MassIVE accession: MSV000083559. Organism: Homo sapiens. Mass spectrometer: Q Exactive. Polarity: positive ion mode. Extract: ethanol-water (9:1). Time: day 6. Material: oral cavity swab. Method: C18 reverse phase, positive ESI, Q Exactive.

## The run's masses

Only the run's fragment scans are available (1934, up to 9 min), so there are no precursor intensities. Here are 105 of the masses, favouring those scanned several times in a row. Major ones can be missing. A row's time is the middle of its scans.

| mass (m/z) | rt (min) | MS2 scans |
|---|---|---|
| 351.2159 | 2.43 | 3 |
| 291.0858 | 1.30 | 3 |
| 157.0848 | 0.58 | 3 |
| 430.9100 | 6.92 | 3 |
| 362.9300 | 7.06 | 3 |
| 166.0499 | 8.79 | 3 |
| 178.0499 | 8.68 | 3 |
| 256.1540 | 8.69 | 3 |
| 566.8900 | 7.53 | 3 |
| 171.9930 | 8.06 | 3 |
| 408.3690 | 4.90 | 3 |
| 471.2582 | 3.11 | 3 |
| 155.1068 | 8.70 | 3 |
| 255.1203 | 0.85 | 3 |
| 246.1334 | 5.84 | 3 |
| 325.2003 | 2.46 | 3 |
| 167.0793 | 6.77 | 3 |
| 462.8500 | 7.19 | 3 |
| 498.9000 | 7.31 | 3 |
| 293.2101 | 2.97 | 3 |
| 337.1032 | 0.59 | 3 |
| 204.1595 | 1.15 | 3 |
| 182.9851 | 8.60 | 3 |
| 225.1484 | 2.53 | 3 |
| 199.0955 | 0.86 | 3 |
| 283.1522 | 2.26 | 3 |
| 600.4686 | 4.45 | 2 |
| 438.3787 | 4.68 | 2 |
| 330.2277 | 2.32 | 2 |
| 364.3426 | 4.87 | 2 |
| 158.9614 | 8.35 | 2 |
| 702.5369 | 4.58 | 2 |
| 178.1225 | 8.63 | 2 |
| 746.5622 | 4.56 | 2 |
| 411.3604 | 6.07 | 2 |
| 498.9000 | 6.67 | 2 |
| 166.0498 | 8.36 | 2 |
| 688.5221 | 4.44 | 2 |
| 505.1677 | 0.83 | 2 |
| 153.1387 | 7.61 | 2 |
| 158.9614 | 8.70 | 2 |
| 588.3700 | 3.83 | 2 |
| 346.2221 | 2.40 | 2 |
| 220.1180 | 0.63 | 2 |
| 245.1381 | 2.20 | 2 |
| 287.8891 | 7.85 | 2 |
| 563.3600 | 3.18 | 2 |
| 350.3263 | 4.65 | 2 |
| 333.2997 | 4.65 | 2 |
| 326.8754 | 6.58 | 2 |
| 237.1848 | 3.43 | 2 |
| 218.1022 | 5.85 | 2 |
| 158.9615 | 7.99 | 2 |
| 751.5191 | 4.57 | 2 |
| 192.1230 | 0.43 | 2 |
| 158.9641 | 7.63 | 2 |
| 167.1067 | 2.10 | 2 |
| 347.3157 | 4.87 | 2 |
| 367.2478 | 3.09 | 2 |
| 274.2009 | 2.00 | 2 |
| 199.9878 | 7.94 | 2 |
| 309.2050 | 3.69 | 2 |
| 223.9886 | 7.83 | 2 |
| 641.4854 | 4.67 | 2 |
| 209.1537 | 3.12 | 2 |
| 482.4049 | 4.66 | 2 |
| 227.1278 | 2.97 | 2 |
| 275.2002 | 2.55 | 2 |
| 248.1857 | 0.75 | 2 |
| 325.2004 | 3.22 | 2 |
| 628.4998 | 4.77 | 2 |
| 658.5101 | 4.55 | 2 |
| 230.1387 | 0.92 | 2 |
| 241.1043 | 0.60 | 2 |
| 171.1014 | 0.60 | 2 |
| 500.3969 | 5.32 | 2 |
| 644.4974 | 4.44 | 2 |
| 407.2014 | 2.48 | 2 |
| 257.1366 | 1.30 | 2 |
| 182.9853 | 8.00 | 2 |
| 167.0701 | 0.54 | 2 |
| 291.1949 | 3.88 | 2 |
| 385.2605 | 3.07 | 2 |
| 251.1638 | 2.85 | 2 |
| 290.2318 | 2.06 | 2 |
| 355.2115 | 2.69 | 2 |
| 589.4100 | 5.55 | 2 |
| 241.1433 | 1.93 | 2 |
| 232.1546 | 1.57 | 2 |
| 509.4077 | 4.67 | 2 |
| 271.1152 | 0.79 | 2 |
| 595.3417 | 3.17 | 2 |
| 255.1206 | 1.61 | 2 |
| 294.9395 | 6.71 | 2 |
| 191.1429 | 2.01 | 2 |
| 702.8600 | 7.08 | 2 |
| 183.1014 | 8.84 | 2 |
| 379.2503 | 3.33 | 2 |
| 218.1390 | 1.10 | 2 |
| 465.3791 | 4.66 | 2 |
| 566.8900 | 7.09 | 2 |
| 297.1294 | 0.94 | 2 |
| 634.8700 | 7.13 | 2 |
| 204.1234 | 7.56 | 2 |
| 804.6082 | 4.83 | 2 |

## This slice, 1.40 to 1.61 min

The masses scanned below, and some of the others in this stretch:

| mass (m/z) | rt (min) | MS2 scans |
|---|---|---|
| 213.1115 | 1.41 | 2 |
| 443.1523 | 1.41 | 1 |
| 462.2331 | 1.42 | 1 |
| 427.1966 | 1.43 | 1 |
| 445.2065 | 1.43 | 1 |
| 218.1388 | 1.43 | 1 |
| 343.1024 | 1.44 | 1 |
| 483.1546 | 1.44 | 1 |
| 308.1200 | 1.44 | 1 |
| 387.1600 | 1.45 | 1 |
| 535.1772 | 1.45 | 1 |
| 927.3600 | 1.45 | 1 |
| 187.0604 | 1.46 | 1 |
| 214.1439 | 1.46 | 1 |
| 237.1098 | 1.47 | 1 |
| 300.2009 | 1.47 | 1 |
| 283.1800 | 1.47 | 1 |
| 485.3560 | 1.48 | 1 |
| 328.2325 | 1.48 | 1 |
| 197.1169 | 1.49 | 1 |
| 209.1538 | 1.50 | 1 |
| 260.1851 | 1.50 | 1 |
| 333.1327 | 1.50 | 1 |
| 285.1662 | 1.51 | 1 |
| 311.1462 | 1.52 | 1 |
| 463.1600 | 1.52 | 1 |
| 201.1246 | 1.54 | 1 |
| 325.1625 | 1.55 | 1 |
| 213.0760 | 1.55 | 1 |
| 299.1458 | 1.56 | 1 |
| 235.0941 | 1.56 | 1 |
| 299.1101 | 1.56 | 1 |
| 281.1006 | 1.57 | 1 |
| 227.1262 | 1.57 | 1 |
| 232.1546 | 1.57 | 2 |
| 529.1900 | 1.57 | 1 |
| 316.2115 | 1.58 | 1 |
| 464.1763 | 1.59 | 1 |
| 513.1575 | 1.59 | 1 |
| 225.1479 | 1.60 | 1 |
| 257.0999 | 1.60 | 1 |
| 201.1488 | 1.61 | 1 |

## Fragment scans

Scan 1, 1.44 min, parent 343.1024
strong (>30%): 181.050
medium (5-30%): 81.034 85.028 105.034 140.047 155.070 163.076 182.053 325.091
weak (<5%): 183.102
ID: Tentatively COc1cc(C(=O)OCC2OC(O)C(O)C(O)C2O)cc(OC)c1O or a related isomer (C15H20O10, [M+H-H2O]+). Likely class: Tannins.
Peaks:
81.034: C5H5O+
85.028: C4H5O2+
105.034: C7H5O+
155.070: C8H11O3+
163.076: C10H11O2+
181.050: C9H9O4+
183.102: C10H15O3+
325.091: C15H17O8+

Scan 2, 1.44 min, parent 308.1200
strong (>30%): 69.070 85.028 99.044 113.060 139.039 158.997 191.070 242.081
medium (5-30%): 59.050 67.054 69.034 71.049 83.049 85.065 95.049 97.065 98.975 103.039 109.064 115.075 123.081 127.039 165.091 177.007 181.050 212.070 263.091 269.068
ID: Small ions: 139.039 C7H7O3+, 103.039 C4H7O3+, 95.049 C6H7O+, 85.065 C5H9O+, 85.028 C4H5O2+, 69.070 C5H9+, 69.034 C4H5O+, 67.054 C5H7+, 59.050 C3H7O+. Formula: undetermined. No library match.

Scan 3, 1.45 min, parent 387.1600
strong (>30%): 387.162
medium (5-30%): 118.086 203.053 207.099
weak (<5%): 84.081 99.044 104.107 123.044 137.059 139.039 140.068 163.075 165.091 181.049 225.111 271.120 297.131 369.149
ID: Ion formula probably C16H28NaO9+. This scan alone may not settle the call.

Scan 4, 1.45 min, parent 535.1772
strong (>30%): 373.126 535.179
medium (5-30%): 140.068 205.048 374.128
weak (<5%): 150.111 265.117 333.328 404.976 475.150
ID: Composition C24H32NaO12+; not identified further. This scan alone may not settle the call.
Peaks:
205.048: C9H10NaO4+
373.126: C18H22NaO7+
535.179: C24H32NaO12+ precursor

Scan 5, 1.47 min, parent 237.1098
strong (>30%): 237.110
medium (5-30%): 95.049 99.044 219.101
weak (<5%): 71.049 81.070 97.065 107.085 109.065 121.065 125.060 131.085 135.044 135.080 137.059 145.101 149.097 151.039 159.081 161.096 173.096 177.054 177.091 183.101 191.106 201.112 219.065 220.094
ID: Likely formula C11H18O4 ([M+Na]+, ion C11H18NaO4+). This scan alone may not settle the call.
Peaks:
71.049: C4H7O+
81.070: C6H9+
95.049: C6H7O+
97.065: C6H9O+
99.044: C5H7O2+
107.085: C8H11+
109.065: C7H9O+
121.065: C8H9O+
125.060: C7H9O2+
131.085: C10H11+
135.044: C8H7O2+
137.059: C8H9O2+
145.101: C11H13+
149.097: C10H13O+
159.081: C11H11O+
161.096: C11H13O+
177.091: C11H13O2+
183.101: C10H15O3+
201.112: C10H17O4+
237.110: C11H18NaO4+ precursor

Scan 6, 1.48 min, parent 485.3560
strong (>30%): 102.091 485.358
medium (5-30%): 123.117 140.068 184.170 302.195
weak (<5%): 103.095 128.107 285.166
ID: Likely CC1(C)CC(OC(=O)CCC(=O)OC2CC(C)(C)N(CCO)C(C)(C)C2)CC(C)(C)N1CCO (C26H48N2O6, [M+H]+). Likely class: Piperidines.
Ranked candidates for C26H48N2O6 [M+H]+:
CC1(C)CC(OC(=O)CCC(=O)OC2CC(C)(C)N(CCO)C(C)(C)C2)CC(C)(C)N1CCO, p=72%
CCON1C(C)(C)CC(OC(=O)CCC(=O)OC2CC(C)(C)N(OCC)C(C)(C)C2)CC1(C)C, p=4%
other, p=24%
Peaks:
102.091: C5H12NO+
123.117: C9H15+
128.107: C7H14NO+
184.170: C11H22NO+ from *C1CC(C)(C)N(CCO)C(C)(C)C1
302.195: C15H28NO5+ from *OC(=O)CCC(=O)OC1CC(C)(C)N(CCO)C(C)(C)C1
485.358: C26H49N2O6+ precursor

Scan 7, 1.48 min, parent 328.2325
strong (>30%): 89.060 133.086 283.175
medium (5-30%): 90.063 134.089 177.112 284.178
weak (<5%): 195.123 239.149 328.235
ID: [M+NH4]+ of C14H30O7; best candidate, uncertain: CCOCCOCCOCCOCCOCCOCCO. Likely class: Organooxygen compounds.
Ranked candidates for C14H30O7 [M+NH4]+:
CCOCCOCCOCCOCCOCCOCCO, p=63%
other, p=37%
Peaks:
89.060: C4H9O2+
177.112: C8H17O4+
195.123: C8H19O5+
239.149: C10H23O6+
283.175: C12H27O7+
328.235: C14H34NO7+ precursor

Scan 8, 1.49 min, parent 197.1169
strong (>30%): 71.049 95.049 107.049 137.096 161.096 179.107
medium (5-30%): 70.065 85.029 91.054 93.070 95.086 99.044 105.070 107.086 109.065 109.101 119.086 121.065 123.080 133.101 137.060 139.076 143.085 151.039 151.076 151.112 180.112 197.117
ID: Mass differences fit H2O to 179.107, 2 H2O to 161.096, CH2O2 to 151.112, C2H4O2 to 137.096. Small ions: 119.086 C9H11+, 109.101 C8H13+, 107.086 C8H11+, 105.070 C8H9+, 95.086 C7H11+, 93.070 C7H9+, 91.054 C7H7+, 85.029 C4H5O2+, 71.049 C4H7O+. Formula: undetermined. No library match.

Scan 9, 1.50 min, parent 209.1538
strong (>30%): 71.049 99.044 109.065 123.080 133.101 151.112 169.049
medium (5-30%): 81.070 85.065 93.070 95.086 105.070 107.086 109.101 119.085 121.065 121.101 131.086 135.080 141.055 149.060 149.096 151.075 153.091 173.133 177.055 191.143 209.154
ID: Likely formula C13H20O2 ([M+H]+, ion C13H21O2+).
Ranked candidates for C13H20O2 [M+H]+:
CC(=O)C=CC12OC1(C)CCCC2(C)C, p=12%
3,5,5-trimethyl-4-(3-oxobutyl)cyclohex-2-en-1-one, CC(=O)CCC1C(C)=CC(=O)CC1(C)C, p=9%
other, p=79%
Peaks:
71.049: C4H7O+
81.070: C6H9+
85.065: C5H9O+
93.070: C7H9+
95.086: C7H11+
99.044: C5H7O2+
105.070: C8H9+
107.086: C8H11+
109.065: C7H9O+
109.101: C8H13+
119.085: C9H11+
121.065: C8H9O+
131.086: C10H11+
149.096: C10H13O+
151.075: C9H11O2+
151.112: C10H15O+
153.091: C9H13O2+
173.133: C13H17+
191.143: C13H19O+
209.154: C13H21O2+ precursor

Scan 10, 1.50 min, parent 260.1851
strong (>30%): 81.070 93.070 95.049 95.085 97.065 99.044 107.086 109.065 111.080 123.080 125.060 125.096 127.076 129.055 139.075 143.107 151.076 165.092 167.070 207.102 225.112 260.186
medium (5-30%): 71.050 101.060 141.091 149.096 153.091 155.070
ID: Composition C13H26NO4+; not identified further. This scan alone may not settle the call.
Peaks:
71.050: C4H7O+
81.070: C6H9+
93.070: C7H9+
95.049: C6H7O+
95.085: C7H11+
97.065: C6H9O+
99.044: C5H7O2+
101.060: C5H9O2+
107.086: C8H11+
109.065: C7H9O+
111.080: C7H11O+
125.060: C7H9O2+
127.076: C7H11O2+
129.055: C6H9O3+
139.075: C8H11O2+
141.091: C8H13O2+
143.107: C8H15O2+
149.096: C10H13O+
165.092: C10H13O2+
260.186: C13H26NO4+ precursor

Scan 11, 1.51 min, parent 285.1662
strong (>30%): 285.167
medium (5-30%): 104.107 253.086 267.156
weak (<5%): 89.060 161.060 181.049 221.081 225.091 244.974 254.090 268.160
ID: Mass differences fit H2O to 267.156. Small ions: 104.107 C5H14NO+. Possible markers: 104.107 (choline). Ranked ion formulas (unconfirmed): C10H25N2O7+ 0.09. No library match.

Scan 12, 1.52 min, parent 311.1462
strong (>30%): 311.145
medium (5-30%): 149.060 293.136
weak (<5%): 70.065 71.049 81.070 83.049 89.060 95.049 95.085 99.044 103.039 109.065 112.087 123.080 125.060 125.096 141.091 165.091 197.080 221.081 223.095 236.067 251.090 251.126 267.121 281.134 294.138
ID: Mass differences fit H2O to 293.136, C2H4O2 to 251.126. Ranked ion formulas (unconfirmed): C12H19N6O4+ 0.80. The first would be C12H18N6O4 as [M+H]+. If C12H19N6O4+: fragments: 293.136 C12H17N6O3+, 281.134 C11H17N6O3+, 267.121 C10H15N6O3+, 251.126 C10H15N6O2+, 236.067 C10H10N3O4+, 141.091 C8H13O2+, 125.060 C7H9O2+, 112.087 C5H10N3+, 109.065 C7H9O+, 103.039 C4H7O3+, 99.044 C5H7O2+, 95.085 C7H11+, 95.049 C6H7O+, 89.060 C4H9O2+, 83.049 C5H7O+, 81.070 C6H9+, 71.049 C4H7O+, 70.065 C4H8N+. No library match.

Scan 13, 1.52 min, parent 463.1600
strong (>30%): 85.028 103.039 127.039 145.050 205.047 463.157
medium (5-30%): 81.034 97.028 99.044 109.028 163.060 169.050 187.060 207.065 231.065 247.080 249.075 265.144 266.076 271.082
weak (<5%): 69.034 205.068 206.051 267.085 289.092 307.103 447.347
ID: Ion formula probably C21H28NaO10+. This scan alone may not settle the call.
Ranked candidates for C21H28O10 [M+Na]+:
COc1cc(C(O)C(CO)Oc2c(OC)cc(C(O)C(O)CO)cc2OC)ccc1O, p=37%
other, p=63%
Peaks:
69.034: C4H5O+
81.034: C5H5O+
85.028: C4H5O2+
97.028: C5H5O2+
99.044: C5H7O2+
103.039: C4H7O3+
109.028: C6H5O2+
127.039: C6H7O3+
145.050: C6H9O4+
163.060: C6H11O5+
169.050: C8H9O4+
187.060: C8H11O5+
205.047: C9H10NaO4+
205.068: C6H14NaO6+
207.065: C11H11O4+
231.065: C13H11O4+
249.075: C13H13O5+
265.144: C15H21O4+
267.085: C11H16NaO6+
271.082: C12H15O7+
289.092: C12H17O8+
307.103: C12H19O9+
463.157: C21H28NaO10+ precursor

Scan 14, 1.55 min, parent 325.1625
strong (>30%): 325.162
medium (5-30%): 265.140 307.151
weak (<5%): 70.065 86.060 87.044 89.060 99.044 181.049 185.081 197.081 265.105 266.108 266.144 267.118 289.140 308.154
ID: Likely formula C15H26O6 ([M+Na]+, ion C15H26NaO6+).
Peaks:
87.044: C4H7O2+
89.060: C4H9O2+
99.044: C5H7O2+
185.081: C9H13O4+
197.081: C10H13O4+
265.105: C12H18NaO5+
265.140: C13H22NaO4+
307.151: C15H24NaO5+
325.162: C15H26NaO6+ precursor

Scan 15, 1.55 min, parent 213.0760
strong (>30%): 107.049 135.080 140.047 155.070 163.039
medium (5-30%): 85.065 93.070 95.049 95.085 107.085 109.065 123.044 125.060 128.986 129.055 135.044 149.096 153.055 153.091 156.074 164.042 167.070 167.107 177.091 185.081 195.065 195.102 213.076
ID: [M+H]+ of C10H12O5; best candidate, uncertain: Danielone, COc1cc(C(=O)CO)cc(OC)c1O.
Ranked candidates for C10H12O5 [M+H]+:
Danielone, COc1cc(C(=O)CO)cc(OC)c1O, p=64%
other, p=36%
Peaks:
85.065: C5H9O+
93.070: C7H9+
95.049: C6H7O+
95.085: C7H11+
107.049: C7H7O+
107.085: C8H11+
109.065: C7H9O+
123.044: C7H7O2+
125.060: C7H9O2+
129.055: C6H9O3+
135.044: C8H7O2+
140.047: C7H8O3+•
153.055: C8H9O3+
155.070: C8H11O3+
163.039: C9H7O3+
167.070: C9H11O3+
185.081: C9H13O4+
195.065: C10H11O4+
213.076: C10H13O5+ precursor

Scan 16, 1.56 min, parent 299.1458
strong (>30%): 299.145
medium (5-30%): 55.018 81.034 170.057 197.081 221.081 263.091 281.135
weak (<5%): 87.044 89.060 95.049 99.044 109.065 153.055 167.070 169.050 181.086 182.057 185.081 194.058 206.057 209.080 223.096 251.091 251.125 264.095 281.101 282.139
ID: Likely formula C13H24O6 ([M+Na]+, ion C13H24NaO6+). This scan alone may not settle the call.
Peaks:
55.018: C3H3O+
81.034: C5H5O+
87.044: C4H7O2+
89.060: C4H9O2+
95.049: C6H7O+
99.044: C5H7O2+
109.065: C7H9O+
153.055: C8H9O3+
181.086: C10H13O3+
185.081: C9H13O4+
197.081: C10H13O4+
251.125: C12H20NaO4+
281.135: C13H22NaO5+
299.145: C13H24NaO6+ precursor

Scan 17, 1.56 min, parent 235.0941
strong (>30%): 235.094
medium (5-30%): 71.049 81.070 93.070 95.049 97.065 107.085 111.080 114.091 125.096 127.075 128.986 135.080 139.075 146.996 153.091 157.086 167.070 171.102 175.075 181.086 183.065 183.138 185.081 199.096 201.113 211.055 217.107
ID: Likely formula C11H16O4 ([M+Na]+, ion C11H16NaO4+).
Peaks:
71.049: C4H7O+
81.070: C6H9+
93.070: C7H9+
95.049: C6H7O+
97.065: C6H9O+
107.085: C8H11+
111.080: C7H11O+
127.075: C7H11O2+
139.075: C8H11O2+
153.091: C9H13O2+
157.086: C8H13O3+
167.070: C9H11O3+
171.102: C9H15O3+
175.075: C11H11O2+
181.086: C10H13O3+
183.065: C9H11O4+
185.081: C9H13O4+
199.096: C10H15O4+
235.094: C11H16NaO4+ precursor

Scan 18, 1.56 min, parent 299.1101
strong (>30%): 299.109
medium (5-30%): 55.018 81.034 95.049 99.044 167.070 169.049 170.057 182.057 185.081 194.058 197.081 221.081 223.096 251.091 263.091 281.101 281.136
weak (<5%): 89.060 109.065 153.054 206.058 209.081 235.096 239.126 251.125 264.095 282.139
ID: Small ions: 89.060 C4H9O2+, 81.034 C5H5O+, 55.018 C3H3O+. Possible markers: 89.060 (polyethylene glycol unit). Formula: undetermined. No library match.

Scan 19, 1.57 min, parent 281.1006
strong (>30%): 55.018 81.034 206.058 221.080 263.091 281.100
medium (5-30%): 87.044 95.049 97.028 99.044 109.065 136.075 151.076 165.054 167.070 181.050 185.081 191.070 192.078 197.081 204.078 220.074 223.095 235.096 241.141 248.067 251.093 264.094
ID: Ion formula probably C12H18NaO6+. This ion alone may not settle the call.
Peaks:
55.018: C3H3O+
81.034: C5H5O+
87.044: C4H7O2+
95.049: C6H7O+
97.028: C5H5O2+
99.044: C5H7O2+
109.065: C7H9O+
151.076: C9H11O2+
165.054: C9H9O3+
167.070: C9H11O3+
181.050: C9H9O4+
185.081: C9H13O4+
191.070: C11H11O3+
192.078: C11H12O3+•
197.081: C10H13O4+
204.078: C12H12O3+•
221.080: C12H13O4+
223.095: C12H15O4+
281.100: C12H18NaO6+ precursor

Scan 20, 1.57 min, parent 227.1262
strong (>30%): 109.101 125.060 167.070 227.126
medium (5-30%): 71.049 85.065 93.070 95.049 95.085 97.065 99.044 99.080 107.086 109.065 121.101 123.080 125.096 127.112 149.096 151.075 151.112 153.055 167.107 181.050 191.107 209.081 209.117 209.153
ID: Mass differences fit H2O to 209.117. Small ions: 149.096 C10H13O+, 109.101 C8H13+, 109.065 C7H9O+, 107.086 C8H11+, 95.085 C7H11+, 93.070 C7H9+, 71.049 C4H7O+. Formula: undetermined. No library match. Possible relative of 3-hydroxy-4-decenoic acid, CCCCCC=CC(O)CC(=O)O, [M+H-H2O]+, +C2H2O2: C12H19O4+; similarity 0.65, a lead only.

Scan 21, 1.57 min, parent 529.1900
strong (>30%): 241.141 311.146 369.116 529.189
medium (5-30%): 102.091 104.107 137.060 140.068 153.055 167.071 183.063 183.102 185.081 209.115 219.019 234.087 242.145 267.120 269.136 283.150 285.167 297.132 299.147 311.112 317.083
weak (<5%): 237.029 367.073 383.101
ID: Ion formula probably C22H34NaO13+.
Peaks:
137.060: C8H9O2+
153.055: C8H9O3+
167.071: C9H11O3+
183.063: C7H12NaO4+
183.102: C10H15O3+
185.081: C9H13O4+
209.115: C10H18NaO3+
234.087: C11H15NaO4+•
241.141: C11H22NaO4+
267.120: C12H20NaO5+
269.136: C12H22NaO5+
283.150: C13H24NaO5+
285.167: C13H26NaO5+
299.147: C13H24NaO6+
311.112: C15H19O7+
311.146: C14H24NaO6+
317.083: C11H18NaO9+
529.189: C22H34NaO13+ precursor

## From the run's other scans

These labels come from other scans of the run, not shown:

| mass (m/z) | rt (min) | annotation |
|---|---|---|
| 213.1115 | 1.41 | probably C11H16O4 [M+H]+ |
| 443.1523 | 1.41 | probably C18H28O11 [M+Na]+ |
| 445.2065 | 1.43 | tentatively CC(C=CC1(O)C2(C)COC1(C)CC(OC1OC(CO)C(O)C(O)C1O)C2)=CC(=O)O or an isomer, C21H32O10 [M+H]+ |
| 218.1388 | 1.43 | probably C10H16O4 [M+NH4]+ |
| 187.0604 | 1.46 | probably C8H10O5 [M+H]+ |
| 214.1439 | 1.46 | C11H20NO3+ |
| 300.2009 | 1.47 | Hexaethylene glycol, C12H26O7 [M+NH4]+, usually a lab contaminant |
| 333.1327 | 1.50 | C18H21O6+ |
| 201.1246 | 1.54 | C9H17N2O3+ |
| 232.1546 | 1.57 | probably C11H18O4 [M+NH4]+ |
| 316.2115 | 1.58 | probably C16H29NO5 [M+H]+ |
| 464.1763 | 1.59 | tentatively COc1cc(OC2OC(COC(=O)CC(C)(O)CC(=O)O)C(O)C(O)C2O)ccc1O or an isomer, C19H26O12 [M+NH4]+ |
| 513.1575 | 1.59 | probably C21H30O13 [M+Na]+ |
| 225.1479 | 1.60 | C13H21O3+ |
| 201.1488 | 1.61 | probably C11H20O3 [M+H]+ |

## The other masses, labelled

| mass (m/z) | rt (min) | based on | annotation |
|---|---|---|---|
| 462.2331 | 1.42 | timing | probably [M+NH4]+ of the molecule that gives 445.2065 (C21H32O10) |
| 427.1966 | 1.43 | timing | probably [M+H-H2O]+ of the molecule that gives 445.2065 (C21H32O10) |
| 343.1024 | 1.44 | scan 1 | tentatively COc1cc(C(=O)OCC2OC(O)C(O)C(O)C2O)cc(OC)c1O or an isomer, C15H20O10 [M+H-H2O]+ |
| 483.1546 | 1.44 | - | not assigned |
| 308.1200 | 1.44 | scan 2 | not assigned |
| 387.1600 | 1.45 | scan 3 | tentatively C16H28NaO9+ |
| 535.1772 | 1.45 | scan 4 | probably C24H32NaO12+ |
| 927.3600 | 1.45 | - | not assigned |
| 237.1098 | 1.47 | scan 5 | probably C11H18O4 [M+Na]+ |
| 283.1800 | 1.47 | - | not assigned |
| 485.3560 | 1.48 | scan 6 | likely CC1(C)CC(OC(=O)CCC(=O)OC2CC(C)(C)N(CCO)C(C)(C)C2)CC(C)(C)N1CCO, C26H48N2O6 [M+H]+, usually a lab contaminant |
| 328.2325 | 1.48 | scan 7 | tentatively CCOCCOCCOCCOCCOCCOCCO, C14H30O7 [M+NH4]+, usually a lab contaminant |
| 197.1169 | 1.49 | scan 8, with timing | probably [M+H-H2O]+ of the molecule that gives 232.1546 (C11H18O4) |
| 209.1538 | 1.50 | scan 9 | probably C13H20O2 [M+H]+ |
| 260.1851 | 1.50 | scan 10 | probably C13H26NO4+ |
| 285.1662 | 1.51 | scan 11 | not assigned |
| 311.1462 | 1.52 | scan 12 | not assigned |
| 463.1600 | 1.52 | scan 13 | tentatively C21H28NaO10+ |
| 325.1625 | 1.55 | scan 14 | probably C15H26O6 [M+Na]+ |
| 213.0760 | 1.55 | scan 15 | tentatively Danielone, C10H12O5 [M+H]+ |
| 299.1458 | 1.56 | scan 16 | probably C13H24O6 [M+Na]+ |
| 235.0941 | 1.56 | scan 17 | probably C11H16O4 [M+Na]+ |
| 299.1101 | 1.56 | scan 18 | not assigned |
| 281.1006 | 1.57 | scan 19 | tentatively C12H18NaO6+ |
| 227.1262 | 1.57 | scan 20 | not assigned |
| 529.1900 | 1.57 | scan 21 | tentatively C22H34NaO13+ |
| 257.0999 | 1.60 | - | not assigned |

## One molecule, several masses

- At 1.43 min, 3 masses probably come from one molecule, tentatively CC(C=CC1(O)C2(C)COC1(C)CC(OC1OC(CO)C(O)C(O)C1O)C2)=CC(=O)O or an isomer (C21H32O10): 445.2065 [M+H]+, 462.2331 [M+NH4]+ and 427.1966 [M+H-H2O]+.
- At 1.57 min, 2 masses probably come from one molecule, C11H18O4: 232.1546 [M+NH4]+ and 197.1169 [M+H-H2O]+.